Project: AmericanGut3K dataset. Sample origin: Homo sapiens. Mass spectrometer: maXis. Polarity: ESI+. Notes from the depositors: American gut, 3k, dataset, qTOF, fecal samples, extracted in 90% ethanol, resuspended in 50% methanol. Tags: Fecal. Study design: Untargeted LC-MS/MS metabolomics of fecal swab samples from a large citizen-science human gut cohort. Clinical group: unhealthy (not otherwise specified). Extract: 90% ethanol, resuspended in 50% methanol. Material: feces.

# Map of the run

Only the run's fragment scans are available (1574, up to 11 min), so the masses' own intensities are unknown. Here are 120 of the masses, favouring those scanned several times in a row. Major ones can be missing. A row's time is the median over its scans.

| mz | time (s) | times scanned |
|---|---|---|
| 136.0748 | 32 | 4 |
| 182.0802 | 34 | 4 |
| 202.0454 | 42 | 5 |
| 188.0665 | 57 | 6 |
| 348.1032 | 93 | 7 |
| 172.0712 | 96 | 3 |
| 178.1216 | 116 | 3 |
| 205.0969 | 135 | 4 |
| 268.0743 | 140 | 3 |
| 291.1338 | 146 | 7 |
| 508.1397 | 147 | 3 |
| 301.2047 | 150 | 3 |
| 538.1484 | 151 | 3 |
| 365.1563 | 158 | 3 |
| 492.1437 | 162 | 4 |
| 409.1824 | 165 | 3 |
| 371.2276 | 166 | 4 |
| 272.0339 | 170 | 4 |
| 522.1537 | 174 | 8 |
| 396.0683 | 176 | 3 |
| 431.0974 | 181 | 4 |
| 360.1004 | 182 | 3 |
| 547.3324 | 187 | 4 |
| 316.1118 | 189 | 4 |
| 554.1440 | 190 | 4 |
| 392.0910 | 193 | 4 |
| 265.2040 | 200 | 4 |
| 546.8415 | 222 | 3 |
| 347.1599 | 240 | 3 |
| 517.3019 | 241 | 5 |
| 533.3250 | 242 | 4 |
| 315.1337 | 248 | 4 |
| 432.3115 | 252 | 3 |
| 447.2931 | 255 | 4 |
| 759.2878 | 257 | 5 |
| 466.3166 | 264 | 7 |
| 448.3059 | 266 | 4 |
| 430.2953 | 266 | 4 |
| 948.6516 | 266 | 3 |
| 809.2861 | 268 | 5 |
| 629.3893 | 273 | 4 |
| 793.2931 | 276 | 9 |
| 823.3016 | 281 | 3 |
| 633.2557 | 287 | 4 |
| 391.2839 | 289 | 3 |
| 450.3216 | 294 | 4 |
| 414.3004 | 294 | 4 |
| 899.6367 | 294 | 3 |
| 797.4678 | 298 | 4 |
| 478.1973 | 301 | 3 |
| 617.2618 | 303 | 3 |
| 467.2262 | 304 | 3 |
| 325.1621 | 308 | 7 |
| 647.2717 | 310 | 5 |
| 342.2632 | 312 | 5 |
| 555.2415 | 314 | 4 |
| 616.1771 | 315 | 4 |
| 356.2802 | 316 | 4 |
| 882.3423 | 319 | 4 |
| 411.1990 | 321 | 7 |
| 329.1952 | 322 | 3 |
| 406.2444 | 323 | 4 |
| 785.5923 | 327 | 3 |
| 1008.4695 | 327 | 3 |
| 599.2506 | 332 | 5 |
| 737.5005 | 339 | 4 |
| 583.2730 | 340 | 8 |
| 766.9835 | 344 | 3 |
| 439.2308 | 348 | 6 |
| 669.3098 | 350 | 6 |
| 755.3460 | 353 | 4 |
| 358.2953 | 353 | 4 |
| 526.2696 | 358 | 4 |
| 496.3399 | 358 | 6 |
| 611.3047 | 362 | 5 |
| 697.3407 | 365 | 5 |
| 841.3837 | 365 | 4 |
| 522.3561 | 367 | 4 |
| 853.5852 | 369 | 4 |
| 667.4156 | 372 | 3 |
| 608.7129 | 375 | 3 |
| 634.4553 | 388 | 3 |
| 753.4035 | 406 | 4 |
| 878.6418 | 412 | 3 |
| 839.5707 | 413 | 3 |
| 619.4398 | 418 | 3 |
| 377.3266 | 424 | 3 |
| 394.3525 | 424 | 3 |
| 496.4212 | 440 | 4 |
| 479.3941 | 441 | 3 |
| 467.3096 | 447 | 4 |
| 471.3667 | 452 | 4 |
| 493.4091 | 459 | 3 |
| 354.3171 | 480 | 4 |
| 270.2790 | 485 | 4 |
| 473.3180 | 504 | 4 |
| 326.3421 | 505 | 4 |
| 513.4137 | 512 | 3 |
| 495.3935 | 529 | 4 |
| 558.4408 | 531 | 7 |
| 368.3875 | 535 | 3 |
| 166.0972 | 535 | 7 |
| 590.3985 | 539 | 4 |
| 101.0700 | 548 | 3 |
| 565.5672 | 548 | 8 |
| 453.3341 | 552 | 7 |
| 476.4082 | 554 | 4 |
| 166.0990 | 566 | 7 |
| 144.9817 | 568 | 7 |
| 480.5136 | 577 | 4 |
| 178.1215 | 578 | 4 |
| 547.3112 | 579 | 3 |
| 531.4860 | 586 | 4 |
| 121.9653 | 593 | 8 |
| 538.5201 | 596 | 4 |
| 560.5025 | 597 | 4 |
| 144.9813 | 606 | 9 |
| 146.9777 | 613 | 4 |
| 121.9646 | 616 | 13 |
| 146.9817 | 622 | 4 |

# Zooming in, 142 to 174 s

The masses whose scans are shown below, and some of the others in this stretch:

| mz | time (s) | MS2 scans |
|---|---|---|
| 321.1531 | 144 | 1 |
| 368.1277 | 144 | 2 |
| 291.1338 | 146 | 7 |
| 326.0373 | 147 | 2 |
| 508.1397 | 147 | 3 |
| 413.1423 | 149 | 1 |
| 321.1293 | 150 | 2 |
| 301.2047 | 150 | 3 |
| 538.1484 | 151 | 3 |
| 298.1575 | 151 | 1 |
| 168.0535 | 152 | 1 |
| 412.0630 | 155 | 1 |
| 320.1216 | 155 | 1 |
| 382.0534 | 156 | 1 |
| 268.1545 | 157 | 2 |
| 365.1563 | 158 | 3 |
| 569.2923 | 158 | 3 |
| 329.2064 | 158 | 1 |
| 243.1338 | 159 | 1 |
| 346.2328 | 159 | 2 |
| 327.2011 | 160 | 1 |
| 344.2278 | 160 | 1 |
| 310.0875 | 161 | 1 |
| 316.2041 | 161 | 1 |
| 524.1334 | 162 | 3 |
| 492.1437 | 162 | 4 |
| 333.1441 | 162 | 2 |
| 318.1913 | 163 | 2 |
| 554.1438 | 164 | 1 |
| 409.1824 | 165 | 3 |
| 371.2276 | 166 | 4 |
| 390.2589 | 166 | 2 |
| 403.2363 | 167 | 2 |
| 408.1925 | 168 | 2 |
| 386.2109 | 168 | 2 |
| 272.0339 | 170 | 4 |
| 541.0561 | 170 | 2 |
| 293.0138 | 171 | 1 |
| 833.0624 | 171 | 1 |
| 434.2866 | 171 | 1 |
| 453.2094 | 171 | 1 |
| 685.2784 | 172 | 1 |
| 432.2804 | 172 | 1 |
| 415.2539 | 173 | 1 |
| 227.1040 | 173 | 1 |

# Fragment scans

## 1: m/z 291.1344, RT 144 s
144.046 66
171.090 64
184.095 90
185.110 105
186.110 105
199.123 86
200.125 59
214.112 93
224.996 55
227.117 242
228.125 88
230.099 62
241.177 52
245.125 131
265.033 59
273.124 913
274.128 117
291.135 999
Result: Best ion formula, uncertain: C15H19N2O4+. Estimated probability 0.59.
Fragment ions: 291.135 = C15H19N2O4+ (precursor) | 273.124 = C15H17N2O3+ | 227.117 = C14H15N2O+ | 199.123 = C13H15N2+

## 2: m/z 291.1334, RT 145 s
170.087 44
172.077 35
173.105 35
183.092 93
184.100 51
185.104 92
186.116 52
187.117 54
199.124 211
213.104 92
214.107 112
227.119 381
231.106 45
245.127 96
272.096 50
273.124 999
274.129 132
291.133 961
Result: Best ion formula, uncertain: C15H19N2O4+. A better scan would help confirm this.

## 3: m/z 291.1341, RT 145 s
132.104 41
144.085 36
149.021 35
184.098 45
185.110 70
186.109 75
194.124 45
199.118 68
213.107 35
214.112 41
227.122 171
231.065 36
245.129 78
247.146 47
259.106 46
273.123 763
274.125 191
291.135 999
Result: Ion C15H19N2O4+, likely [M+H]+ of C15H18N2O4; structure open. Estimated probability 0.85.
Fragment ions: 291.135 = C15H19N2O4+ (precursor) | 273.123 = C15H17N2O3+ | 259.106 = C14H15N2O3+ | 231.065 = C13H11O4+

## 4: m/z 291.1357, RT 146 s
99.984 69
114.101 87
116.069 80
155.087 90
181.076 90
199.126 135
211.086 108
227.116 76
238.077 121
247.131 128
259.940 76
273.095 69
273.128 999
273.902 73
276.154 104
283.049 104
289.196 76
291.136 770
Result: Best ion formula, uncertain: C15H24KO3+. This ion alone may not settle the call.

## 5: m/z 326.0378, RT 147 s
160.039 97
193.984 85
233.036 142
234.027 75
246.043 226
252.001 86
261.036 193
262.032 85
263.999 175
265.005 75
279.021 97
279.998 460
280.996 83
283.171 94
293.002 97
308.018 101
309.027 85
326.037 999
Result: Best ion formula, uncertain: C11H12N5O3S2+.

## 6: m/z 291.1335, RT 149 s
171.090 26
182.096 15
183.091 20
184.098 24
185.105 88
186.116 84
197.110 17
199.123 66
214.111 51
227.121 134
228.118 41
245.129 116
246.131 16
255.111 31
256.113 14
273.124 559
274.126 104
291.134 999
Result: Ion C15H19N2O4+, likely [M+H]+ of C15H18N2O4; structure open. A better scan would help confirm this. Estimated probability 0.78.
Fragment ions: 291.134 = C15H19N2O4+ (precursor) | 273.124 = C15H17N2O3+ | 245.129 = C14H17N2O2+ | 199.123 = C13H15N2+

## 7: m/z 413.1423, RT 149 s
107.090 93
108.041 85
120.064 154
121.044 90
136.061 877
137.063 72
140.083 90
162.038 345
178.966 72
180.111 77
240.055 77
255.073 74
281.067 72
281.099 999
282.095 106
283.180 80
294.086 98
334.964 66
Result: Tentatively N6-Threonylcarbamoyladenosine, CC(O)C(NC(=O)Nc1ncnc2c1ncn2C1OC(CO)C(O)C1O)C(=O)O (C15H20N6O8, [M+H]+). Estimated probability 0.60. Class: Purine nucleosides.
Fragment ions: 282.095 = C11H14N4O5+• | 281.099 = C10H13N6O4+ | 281.067 = C14H9N4O3+ | 162.038 = C5H8NO5+
Chance of each structure for C15H20N6O8 [M+H]+: 0.60 N6-Threonylcarbamoyladenosine, CC(O)C(NC(=O)Nc1ncnc2c1ncn2C1OC(CO)C(O)C1O)C(=O)O | 0.04 CC(O)C(NC(=O)Nc1ncnc2c1ncn2C1(CO)OCC(O)C1O)C(=O)O | 0.03 CC(O)C(NC(=O)Nc1ncnc2c1ncn2C1(O)COC(CO)C1O)C(=O)O | 0.33 not listed

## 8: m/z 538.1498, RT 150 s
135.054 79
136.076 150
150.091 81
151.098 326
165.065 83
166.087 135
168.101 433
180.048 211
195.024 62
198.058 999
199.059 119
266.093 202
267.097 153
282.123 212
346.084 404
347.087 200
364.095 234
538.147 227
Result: Fragments with one fitting formula: 151.098 C7H11N4+, 150.091 C9H12NO+, 136.076 C8H10NO+. Possible markers: 136.076 (tyrosine immonium). No confident formula. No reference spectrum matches.

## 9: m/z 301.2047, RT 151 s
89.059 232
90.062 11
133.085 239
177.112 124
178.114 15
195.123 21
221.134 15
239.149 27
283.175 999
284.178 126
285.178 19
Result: Fragments with one fitting formula: 89.059 C4H9O2+. Possible markers: 89.059 (polyethylene glycol unit). No confident formula. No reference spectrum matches.

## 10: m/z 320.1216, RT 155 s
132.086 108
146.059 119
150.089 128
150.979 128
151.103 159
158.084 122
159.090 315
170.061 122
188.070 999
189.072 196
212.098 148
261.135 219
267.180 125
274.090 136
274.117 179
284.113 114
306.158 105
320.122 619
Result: No confident formula. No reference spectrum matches.

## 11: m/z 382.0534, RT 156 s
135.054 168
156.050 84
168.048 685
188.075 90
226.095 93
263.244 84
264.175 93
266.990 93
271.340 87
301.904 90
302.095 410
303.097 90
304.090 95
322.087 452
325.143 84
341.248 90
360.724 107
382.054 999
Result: Best ion formula, uncertain: C15H16N3O5S2+. A better scan would help confirm this.

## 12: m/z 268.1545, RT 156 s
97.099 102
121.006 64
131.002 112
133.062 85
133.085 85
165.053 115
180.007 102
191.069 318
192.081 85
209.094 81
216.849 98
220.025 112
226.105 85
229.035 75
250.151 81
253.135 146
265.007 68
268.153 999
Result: Best ion formula, uncertain: C14H22NO4+.

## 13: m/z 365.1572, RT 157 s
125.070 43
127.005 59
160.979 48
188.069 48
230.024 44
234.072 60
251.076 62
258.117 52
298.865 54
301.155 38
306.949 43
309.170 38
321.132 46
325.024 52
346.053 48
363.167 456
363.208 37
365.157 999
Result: Ion formula C14H30KO8+; adduct and structure open. This ion alone may not settle the call.

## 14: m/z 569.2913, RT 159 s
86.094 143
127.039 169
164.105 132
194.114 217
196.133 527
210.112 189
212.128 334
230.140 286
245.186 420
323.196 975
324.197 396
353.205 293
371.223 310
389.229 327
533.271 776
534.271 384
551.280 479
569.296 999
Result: Mass differences fit H2O to 551.280, C12H20O10 to 245.186. Fragments with one fitting formula: 127.039 C6H7O3+. No confident formula. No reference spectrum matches.

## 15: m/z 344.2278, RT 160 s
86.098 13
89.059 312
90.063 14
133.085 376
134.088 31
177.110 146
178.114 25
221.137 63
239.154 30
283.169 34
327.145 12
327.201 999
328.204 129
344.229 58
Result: heptaethylene glycol, OCCOCCOCCOCCOCCOCCOCCO; C14H30O8, [M+NH4]+. No standard was run. Estimated probability 0.97. Class: Organooxygen compounds.
Fragment ions: 344.229 = C14H34NO8+ (precursor) | 327.201 = C14H31O8+ | 133.085 = C6H13O3+ (*CCOCCOCCO) | 89.059 = C4H9O2+ (*CCOCCO)
Chance of each structure for C14H30O8 [M+NH4]+: 0.97 heptaethylene glycol, OCCOCCOCCOCCOCCOCCOCCO | 0.03 not listed

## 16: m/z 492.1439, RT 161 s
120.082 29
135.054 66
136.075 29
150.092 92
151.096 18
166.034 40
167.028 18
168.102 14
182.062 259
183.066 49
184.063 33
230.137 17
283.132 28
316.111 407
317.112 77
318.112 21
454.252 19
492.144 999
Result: Best ion formula, uncertain: C22H26N3O8S+. Estimated probability 0.70.
Fragment ions: 492.144 = C22H26N3O8S+ (precursor) | 316.111 = C16H18N3O2S+ | 230.137 = C11H20NO4+ | 182.062 = C9H12NOS+ | 166.034 = C4H8NO6+ | 150.092 = C9H12NO+ | 136.075 = C8H10NO+ | 135.054 = C7H7N2O+
Chance of each structure for C22H25N3O8S [M+H]+: 0.17 COc1c(C)cnc(CSc2nc3ccc(OC4OC(C(=O)O)C(O)C(O)C4O)cc3[nH]2)c1C (in silico) | 0.83 not listed

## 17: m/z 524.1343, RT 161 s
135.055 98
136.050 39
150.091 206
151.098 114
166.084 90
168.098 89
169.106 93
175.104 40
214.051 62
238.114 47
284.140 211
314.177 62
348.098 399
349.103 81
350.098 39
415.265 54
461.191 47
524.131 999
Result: Fragments with one fitting formula: 151.098 C7H11N4+, 150.091 C9H12NO+. No confident formula. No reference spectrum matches.

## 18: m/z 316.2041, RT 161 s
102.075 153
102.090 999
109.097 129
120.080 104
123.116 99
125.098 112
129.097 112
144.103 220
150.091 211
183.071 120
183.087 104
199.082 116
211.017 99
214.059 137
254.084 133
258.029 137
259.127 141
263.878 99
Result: Fragments with one fitting formula: 123.116 C9H15+, 120.080 C8H10N+. No confident formula. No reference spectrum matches.

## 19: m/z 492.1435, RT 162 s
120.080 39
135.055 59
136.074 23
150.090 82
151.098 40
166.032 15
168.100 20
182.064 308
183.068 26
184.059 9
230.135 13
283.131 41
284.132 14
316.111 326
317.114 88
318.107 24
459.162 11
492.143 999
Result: Best ion formula, uncertain: C22H26N3O8S+. Estimated probability 0.70.
Fragment ions: 492.143 = C22H26N3O8S+ (precursor) | 318.107 = C15H16N3O5+ | 316.111 = C16H18N3O2S+ | 166.032 = C8H8NOS+ | 151.098 = C9H13NO+• | 150.090 = C9H12NO+ | 135.055 = C7H7N2O+ | 120.080 = C8H10N+
Chance of each structure for C22H25N3O8S [M+H]+: 0.17 COc1c(C)cnc(CSc2nc3ccc(OC4OC(C(=O)O)C(O)C(O)C4O)cc3[nH]2)c1C (in silico) | 0.83 not listed

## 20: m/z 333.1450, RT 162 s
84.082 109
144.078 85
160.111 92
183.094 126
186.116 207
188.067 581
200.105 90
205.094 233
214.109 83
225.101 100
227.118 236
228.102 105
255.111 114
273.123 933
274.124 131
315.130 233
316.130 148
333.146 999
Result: Mass differences fit C2H4O2 to 273.123. Fragments with one fitting formula: 160.111 C11H14N+. No confident formula. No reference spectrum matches.

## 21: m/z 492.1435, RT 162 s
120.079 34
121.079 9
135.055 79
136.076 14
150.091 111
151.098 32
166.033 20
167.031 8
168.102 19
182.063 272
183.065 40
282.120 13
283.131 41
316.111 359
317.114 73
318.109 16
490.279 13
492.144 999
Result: Best ion formula, uncertain: C22H26N3O8S+. Estimated probability 0.70.
Fragment ions: 492.144 = C22H26N3O8S+ (precursor) | 316.111 = C16H18N3O2S+ | 182.063 = C9H12NOS+ | 168.102 = C9H14NO2+ | 150.091 = C9H12NO+ | 135.055 = C7H7N2O+
Chance of each structure for C22H25N3O8S [M+H]+: 0.17 COc1c(C)cnc(CSc2nc3ccc(OC4OC(C(=O)O)C(O)C(O)C4O)cc3[nH]2)c1C (in silico) | 0.83 not listed

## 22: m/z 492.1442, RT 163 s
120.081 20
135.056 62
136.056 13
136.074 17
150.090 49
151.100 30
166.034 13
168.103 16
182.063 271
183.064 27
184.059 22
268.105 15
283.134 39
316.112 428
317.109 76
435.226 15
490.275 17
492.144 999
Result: Best ion formula, uncertain: C22H26N3O8S+. Estimated probability 0.70.
Fragment ions: 492.144 = C22H26N3O8S+ (precursor) | 317.109 = C20H17N2S+ | 316.112 = C16H18N3O2S+ | 182.063 = C9H12NOS+ | 120.081 = C8H10N+
Chance of each structure for C22H25N3O8S [M+H]+: 0.17 COc1c(C)cnc(CSc2nc3ccc(OC4OC(C(=O)O)C(O)C(O)C4O)cc3[nH]2)c1C (in silico) | 0.83 not listed

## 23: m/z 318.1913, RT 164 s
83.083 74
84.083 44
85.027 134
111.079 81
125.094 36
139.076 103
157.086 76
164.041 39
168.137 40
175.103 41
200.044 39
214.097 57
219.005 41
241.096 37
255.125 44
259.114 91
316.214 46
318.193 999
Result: No confident formula. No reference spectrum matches.

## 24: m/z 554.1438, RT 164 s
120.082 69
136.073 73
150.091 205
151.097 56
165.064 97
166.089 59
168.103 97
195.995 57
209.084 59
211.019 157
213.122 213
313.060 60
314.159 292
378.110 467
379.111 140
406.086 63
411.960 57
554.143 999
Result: Mass differences fit C6H8O6 to 378.110. Fragments with one fitting formula: 150.091 C9H12NO+. No confident formula. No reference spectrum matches.

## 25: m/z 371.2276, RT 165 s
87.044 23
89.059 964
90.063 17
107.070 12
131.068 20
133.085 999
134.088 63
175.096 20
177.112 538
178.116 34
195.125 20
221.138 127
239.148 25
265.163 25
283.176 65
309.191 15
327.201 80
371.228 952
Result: Octaethylene glycol, OCCOCCOCCOCCOCCOCCOCCOCCO; C16H34O9, [M+H]+. No standard was run. Estimated probability 0.91. Class: Organooxygen compounds.
Fragment ions: 371.228 = C16H35O9+ (precursor) | 327.201 = C14H31O8+ | 221.138 = C10H21O5+ (*CCOCCOCCOCCOCCO) | 177.112 = C8H17O4+ (*CCOCCOCCOCCO) | 133.085 = C6H13O3+ (*CCOCCOCCO) | 89.059 = C4H9O2+ (*CCOCCO)
Chance of each structure for C16H34O9 [M+H]+: 0.91 Octaethylene glycol, OCCOCCOCCOCCOCCOCCOCCOCCO | 0.09 not listed

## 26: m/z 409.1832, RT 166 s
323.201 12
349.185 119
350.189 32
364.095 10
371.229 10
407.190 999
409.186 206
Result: Comes out with scan 25, and together they fit one molecule, C16H34O9, as [M+H]+ there and [M+K]+ here. So this ion is probably C16H34KO9+.

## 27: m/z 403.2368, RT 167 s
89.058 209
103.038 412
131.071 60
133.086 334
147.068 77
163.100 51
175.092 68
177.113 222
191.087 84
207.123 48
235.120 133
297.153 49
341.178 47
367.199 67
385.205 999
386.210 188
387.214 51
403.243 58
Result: Reads as magnesium adduct ion (MgC14H36N4O6Na+). Estimated probability 0.73.

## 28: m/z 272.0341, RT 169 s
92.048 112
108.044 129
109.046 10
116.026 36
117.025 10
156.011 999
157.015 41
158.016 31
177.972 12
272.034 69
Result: Fragments with one fitting formula: 108.044 C6H6NO+. Candidate ion formulas, none certain: C9H10N3O5S+, score 0.21. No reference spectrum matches.

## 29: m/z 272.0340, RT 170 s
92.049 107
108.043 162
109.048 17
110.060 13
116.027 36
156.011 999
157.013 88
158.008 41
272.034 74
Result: Fragments with one fitting formula: 92.049 C6H6N+. Candidate ion formulas, none certain: C9H10N3O5S+, score 0.23. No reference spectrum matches.

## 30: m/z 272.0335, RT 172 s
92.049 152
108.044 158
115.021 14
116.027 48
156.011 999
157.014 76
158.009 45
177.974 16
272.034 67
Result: Candidate ion formulas, none certain: C9H10N3O5S+, score 0.90. If right, neutral C9H9N3O5S, [M+H]+. If C9H10N3O5S+: assigned product ions: 156.011 C6H6NO2S+, 116.027 C3H6N3S+, 108.044 C6H6NO+, 92.049 C6H6N+. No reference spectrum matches.

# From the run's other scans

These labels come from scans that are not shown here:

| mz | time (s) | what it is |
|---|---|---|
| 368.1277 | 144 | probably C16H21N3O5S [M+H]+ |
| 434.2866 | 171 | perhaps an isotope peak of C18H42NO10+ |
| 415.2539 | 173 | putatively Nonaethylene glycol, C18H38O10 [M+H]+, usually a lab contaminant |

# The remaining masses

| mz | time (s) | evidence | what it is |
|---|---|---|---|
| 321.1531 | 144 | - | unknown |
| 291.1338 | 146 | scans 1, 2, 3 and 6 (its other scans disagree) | probably C15H18N2O4 [M+H]+ |
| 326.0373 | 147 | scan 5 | tentatively C11H12N5O3S2+ |
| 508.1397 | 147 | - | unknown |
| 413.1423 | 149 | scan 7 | tentatively N6-Threonylcarbamoyladenosine, C15H20N6O8 [M+H]+ |
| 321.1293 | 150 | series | probably a PEG-type polymer or detergent, in a series 44.026 Da apart in neutral mass |
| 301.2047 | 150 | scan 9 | unknown |
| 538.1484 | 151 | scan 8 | unknown |
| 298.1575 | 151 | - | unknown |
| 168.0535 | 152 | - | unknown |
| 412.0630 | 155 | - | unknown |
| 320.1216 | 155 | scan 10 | unknown |
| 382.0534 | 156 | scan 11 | tentatively C15H16N3O5S2+ |
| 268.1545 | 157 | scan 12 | tentatively C14H22NO4+ |
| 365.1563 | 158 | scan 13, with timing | probably [M+K]+ of the molecule that gives 344.2278 (heptaethylene glycol), usually a lab contaminant |
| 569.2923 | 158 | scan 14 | unknown |
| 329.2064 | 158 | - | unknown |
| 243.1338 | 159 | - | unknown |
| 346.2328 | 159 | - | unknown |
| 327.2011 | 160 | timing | probably [M+H]+ of the molecule that gives 344.2278 (heptaethylene glycol), usually a lab contaminant |
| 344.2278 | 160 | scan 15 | heptaethylene glycol, C14H30O8 [M+NH4]+, usually a lab contaminant |
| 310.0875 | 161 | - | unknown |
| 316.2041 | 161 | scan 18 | unknown |
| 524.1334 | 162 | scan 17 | unknown |
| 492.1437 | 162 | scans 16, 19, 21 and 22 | tentatively C22H26N3O8S+ |
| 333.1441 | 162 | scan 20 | unknown |
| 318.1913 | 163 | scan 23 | unknown |
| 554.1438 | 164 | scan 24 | unknown |
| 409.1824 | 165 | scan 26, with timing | probably [M+K]+ of the molecule that gives 371.2276 (Octaethylene glycol), usually a lab contaminant |
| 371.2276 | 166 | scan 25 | Octaethylene glycol, C16H34O9 [M+H]+, usually a lab contaminant |
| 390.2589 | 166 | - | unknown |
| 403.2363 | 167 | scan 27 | probably a magnesium adduct ion |
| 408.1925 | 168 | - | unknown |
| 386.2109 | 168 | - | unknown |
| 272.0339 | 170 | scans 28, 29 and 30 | unknown |
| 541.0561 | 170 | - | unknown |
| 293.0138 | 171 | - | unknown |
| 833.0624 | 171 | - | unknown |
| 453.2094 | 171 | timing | probably [M+K]+ of the molecule that gives 415.2539 (putatively Nonaethylene glycol), usually a lab contaminant |
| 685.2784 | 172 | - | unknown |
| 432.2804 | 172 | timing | probably [M+NH4]+ of the molecule that gives 415.2539 (putatively Nonaethylene glycol), usually a lab contaminant |
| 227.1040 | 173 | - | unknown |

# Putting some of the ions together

- At 160 s, 3 masses probably come from one molecule, heptaethylene glycol (C14H30O8), usually a lab contaminant: 344.2278 [M+NH4]+, 327.2011 [M+H]+ and 365.1563 [M+K]+.
- At 166 s, 2 masses probably come from one molecule, Octaethylene glycol (C16H34O9), usually a lab contaminant: 371.2276 [M+H]+ and 409.1824 [M+K]+.
- At 173 s, 3 masses probably come from one molecule, putatively Nonaethylene glycol (C18H38O10), usually a lab contaminant: 415.2539 [M+H]+, 432.2804 [M+NH4]+ and 453.2094 [M+K]+.